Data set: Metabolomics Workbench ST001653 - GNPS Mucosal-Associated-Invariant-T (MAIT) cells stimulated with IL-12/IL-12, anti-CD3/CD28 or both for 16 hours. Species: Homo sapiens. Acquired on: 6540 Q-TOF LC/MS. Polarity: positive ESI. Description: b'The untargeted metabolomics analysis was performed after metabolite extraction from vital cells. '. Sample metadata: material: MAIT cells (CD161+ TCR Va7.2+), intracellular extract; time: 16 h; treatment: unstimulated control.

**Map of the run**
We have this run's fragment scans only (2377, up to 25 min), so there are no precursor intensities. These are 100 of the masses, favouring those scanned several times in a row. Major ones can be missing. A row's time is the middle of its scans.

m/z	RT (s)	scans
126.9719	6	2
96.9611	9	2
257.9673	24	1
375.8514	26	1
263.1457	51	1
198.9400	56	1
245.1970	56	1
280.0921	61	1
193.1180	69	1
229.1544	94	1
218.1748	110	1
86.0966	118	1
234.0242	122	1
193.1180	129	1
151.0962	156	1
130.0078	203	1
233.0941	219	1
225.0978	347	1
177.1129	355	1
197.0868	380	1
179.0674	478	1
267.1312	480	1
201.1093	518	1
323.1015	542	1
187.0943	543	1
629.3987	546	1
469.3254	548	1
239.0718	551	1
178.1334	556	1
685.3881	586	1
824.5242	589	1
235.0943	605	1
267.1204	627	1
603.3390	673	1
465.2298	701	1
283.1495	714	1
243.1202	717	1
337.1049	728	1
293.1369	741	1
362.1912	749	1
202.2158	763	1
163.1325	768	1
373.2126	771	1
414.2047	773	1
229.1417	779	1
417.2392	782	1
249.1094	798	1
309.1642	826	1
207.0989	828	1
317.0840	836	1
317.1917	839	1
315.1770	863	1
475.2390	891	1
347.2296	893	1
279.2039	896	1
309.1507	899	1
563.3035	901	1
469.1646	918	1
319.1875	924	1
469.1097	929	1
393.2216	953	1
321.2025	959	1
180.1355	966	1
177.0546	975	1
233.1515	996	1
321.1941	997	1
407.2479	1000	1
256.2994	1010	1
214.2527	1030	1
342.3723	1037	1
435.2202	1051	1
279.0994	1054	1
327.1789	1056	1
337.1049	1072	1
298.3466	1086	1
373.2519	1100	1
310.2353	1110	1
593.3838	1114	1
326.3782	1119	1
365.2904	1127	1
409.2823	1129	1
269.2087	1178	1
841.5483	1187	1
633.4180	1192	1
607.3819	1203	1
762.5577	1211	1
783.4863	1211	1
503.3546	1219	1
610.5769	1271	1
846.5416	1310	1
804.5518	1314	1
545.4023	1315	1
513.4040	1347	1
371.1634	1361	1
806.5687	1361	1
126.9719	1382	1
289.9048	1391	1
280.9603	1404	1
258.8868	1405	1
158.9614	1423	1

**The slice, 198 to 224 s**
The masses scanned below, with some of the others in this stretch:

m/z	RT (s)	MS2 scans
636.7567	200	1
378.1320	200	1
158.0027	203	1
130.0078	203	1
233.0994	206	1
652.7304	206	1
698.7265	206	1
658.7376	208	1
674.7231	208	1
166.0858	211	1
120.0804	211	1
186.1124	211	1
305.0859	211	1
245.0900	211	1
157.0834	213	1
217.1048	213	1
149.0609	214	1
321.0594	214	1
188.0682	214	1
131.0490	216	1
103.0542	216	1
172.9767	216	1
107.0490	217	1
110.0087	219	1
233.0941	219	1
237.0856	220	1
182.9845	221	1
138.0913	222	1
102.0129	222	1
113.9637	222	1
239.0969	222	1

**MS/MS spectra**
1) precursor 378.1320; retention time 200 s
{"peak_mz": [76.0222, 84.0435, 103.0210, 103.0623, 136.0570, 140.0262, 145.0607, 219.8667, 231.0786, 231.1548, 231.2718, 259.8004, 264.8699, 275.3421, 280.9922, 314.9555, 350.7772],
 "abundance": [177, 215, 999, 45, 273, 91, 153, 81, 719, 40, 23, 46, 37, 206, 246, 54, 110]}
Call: Small ions: 145.0607 C5H9N2O3+, 84.0435 C4H6NO+. Possible markers: 84.0435 (glutamate or glutamine fragment).

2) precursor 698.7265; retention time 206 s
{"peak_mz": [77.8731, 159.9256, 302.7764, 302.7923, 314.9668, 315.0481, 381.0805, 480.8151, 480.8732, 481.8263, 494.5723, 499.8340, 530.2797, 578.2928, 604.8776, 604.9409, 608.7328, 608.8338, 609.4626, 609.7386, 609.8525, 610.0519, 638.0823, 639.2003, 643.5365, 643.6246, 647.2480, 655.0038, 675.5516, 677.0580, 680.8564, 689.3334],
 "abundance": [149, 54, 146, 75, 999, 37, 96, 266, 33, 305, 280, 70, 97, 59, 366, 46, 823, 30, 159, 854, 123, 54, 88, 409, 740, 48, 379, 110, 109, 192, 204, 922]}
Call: Likely inorganic or metal-containing ion. Confidence 0.65.

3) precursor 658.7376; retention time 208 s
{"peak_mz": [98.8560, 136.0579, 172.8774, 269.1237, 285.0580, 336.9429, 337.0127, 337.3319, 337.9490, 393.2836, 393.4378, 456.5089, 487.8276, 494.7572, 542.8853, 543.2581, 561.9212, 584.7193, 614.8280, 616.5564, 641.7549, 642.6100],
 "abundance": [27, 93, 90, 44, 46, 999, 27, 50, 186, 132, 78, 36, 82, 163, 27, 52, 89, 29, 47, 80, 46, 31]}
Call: Likely inorganic or metal-containing ion. Confidence 0.65.

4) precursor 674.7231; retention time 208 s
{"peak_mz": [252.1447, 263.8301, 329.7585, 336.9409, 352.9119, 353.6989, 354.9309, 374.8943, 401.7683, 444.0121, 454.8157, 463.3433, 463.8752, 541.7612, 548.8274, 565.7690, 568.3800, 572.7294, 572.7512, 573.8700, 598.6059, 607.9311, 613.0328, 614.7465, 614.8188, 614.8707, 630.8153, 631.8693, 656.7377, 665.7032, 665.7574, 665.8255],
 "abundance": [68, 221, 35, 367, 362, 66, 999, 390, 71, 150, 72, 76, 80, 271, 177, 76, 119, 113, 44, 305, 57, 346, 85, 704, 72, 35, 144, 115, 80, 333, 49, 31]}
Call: Likely inorganic or metal-containing ion. Confidence 0.65.

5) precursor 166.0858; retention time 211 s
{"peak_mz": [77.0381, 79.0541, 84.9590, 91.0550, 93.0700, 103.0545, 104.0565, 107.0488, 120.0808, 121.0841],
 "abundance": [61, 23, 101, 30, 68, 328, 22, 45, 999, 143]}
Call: Neutral formula C9H11NO2 ([M+H]+); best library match Phenylalanine, SMILES c1ccccc1CC(N)C(=O)O. Compound class: Carboxylic acids and derivatives.
Annotated peaks: 77.0381 C6H5+ phenyl | 79.0541 C6H7+ loss of C3H5NO2 | 91.0550 C7H7+ benzyl/tropylium | 93.0700 C7H9+ loss of C2H3NO2 | 103.0545 C8H7+ loss of CH5NO2 | 107.0488 C7H7O+ loss of C2H5NO | 120.0808 C8H10N+ phenylalanine immonium

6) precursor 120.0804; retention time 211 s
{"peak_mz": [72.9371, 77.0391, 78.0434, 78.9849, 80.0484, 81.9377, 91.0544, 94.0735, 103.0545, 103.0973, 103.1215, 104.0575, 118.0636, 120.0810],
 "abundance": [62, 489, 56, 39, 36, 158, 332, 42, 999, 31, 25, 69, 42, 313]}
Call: Ion formula C8H10N+; adduct and structure open. Possibly formed in the source. Confidence 1.00.
Annotated peaks: 77.0391 C6H5+ loss of C2H5N | 91.0544 C7H7+ loss of CH3N | 103.0545 C8H7+ loss of NH3 | 120.0810 C8H10N+ (precursor)

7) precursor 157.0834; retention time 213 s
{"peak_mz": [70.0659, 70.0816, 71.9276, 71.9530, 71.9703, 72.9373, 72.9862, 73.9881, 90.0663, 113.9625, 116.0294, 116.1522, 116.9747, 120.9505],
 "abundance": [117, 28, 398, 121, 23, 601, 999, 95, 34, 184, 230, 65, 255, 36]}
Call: Likely inorganic or metal-containing ion. Confidence 0.80.

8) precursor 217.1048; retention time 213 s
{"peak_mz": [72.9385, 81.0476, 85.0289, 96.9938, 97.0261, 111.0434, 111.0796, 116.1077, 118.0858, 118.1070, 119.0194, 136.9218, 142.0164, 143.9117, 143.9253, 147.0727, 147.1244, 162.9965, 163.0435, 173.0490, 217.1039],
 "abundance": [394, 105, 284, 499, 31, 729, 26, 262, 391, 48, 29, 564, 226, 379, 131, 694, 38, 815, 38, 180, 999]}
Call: No annotation.

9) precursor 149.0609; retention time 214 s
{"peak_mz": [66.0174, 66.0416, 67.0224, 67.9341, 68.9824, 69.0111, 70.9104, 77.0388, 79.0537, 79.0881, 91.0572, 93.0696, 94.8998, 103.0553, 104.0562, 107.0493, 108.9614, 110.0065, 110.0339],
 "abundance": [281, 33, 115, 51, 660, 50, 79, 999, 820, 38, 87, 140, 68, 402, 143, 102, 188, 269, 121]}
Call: Mass differences fit C2H2O to 107.0493, CH2O2 to 103.0553. Small ions: 107.0493 C7H7O+, 93.0696 C7H9+, 79.0537 C6H7+, 77.0388 C6H5+.

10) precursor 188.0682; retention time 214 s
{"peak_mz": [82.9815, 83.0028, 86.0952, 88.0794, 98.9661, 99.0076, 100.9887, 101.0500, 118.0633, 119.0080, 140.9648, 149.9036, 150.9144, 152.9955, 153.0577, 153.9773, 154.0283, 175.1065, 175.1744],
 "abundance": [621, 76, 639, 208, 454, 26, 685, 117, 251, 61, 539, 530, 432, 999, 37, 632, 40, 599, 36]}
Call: Elutes with scan 5, and the two masses fit one molecule, C9H11NO2, as [M+H]+ there and [M+Na]+ here. That would make the ion C9H11NNaO2+.

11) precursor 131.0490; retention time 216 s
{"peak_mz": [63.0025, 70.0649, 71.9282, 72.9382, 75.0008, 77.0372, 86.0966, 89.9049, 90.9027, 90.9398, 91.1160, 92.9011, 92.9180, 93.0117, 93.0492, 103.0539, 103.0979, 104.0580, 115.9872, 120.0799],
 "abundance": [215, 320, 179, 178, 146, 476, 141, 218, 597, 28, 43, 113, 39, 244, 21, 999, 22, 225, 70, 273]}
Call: Mass differences fit CO to 103.0539. Small ions: 103.0539 C8H7+, 70.0649 C4H8N+. Possible markers: 70.0649 (proline immonium).

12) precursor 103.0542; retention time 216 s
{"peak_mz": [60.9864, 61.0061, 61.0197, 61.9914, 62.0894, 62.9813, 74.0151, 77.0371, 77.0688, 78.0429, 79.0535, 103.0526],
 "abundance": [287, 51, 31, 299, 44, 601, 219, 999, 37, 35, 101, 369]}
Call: Ion formula probably C8H7+. A better scan would help confirm this.

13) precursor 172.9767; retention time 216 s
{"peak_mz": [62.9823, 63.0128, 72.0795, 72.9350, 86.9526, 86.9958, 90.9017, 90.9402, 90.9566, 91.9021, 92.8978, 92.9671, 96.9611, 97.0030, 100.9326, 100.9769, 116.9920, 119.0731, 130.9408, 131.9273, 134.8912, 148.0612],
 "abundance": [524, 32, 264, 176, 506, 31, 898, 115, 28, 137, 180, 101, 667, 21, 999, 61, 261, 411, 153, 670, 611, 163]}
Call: Likely inorganic or metal-containing ion. Confidence 0.65.

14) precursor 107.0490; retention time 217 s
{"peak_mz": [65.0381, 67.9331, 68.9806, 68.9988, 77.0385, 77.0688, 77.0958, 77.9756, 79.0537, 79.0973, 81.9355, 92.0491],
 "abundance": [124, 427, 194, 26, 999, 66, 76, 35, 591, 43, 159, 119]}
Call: Ion formula C7H7O+; adduct and structure open. Confidence 1.00.
Annotated peaks: 65.0381 C5H5+ loss of C2H2O | 77.0385 C6H5+ loss of CH2O | 79.0537 C6H7+ loss of CO

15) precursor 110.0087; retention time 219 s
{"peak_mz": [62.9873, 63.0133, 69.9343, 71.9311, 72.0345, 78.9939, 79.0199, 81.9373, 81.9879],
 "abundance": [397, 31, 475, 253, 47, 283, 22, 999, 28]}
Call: Likely inorganic or metal-containing ion. Confidence 0.65.

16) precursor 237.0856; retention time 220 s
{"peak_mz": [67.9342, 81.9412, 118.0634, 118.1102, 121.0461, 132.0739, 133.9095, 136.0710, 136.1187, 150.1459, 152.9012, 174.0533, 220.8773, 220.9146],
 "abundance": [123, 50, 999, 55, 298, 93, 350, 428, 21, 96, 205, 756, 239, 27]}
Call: Ion formula probably C11H13N2O4+. A better scan would help confirm this.

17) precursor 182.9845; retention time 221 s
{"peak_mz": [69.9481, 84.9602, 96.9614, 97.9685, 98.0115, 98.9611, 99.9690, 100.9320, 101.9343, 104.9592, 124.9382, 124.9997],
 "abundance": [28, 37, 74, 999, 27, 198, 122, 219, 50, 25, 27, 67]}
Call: Likely inorganic or metal-containing ion. Confidence 0.80.

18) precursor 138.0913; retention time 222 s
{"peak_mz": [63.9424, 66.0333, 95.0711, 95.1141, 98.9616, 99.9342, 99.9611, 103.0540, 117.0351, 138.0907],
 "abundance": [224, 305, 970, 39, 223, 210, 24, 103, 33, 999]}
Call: Ion formula probably C8H12NO+. Much of the strong signal is not assigned to this ion.

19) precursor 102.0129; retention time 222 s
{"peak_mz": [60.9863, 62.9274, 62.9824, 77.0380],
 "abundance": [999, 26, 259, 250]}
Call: Likely inorganic or metal-containing ion. A better scan would help confirm this. Confidence 0.78.

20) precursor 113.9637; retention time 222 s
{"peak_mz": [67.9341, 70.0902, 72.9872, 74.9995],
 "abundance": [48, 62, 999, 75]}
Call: Likely inorganic or metal-containing ion. Confidence 0.65.

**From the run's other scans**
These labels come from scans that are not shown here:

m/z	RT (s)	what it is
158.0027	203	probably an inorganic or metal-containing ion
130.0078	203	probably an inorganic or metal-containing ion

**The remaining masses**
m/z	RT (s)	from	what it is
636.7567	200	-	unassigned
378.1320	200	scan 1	unassigned
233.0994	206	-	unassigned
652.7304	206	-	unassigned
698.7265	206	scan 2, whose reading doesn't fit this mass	unassigned
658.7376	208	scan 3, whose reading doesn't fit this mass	unassigned
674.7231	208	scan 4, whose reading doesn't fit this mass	unassigned
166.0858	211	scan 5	putatively Phenylalanine, C9H11NO2 [M+H]+
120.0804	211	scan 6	C8H10N+
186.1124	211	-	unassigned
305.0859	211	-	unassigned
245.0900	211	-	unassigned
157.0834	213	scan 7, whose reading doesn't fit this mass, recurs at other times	unassigned (perhaps background, or a peak's tail)
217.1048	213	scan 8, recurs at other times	unassigned (perhaps background, or a peak's tail)
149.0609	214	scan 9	unassigned
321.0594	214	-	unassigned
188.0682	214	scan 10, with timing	probably [M+Na]+ of the molecule that gives 166.0858 (putatively Phenylalanine)
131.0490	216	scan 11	unassigned
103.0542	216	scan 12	tentatively C8H7+
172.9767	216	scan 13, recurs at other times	probably an inorganic or metal-containing ion (perhaps background, or a peak's tail)
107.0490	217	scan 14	C7H7O+
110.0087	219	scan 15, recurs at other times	probably an inorganic or metal-containing ion (perhaps background, or a peak's tail)
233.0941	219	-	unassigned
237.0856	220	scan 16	tentatively C11H13N2O4+
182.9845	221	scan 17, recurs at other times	probably an inorganic or metal-containing ion (perhaps background, or a peak's tail)
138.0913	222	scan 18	tentatively C8H12NO+ (the spectrum may be mixed)
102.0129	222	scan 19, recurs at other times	probably an inorganic or metal-containing ion (perhaps background, or a peak's tail)
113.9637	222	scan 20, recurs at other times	probably an inorganic or metal-containing ion (perhaps background, or a peak's tail)
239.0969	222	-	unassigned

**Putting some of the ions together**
- At 211 s, 2 masses probably come from one molecule, putatively Phenylalanine (C9H11NO2): 166.0858 [M+H]+ and 188.0682 [M+Na]+.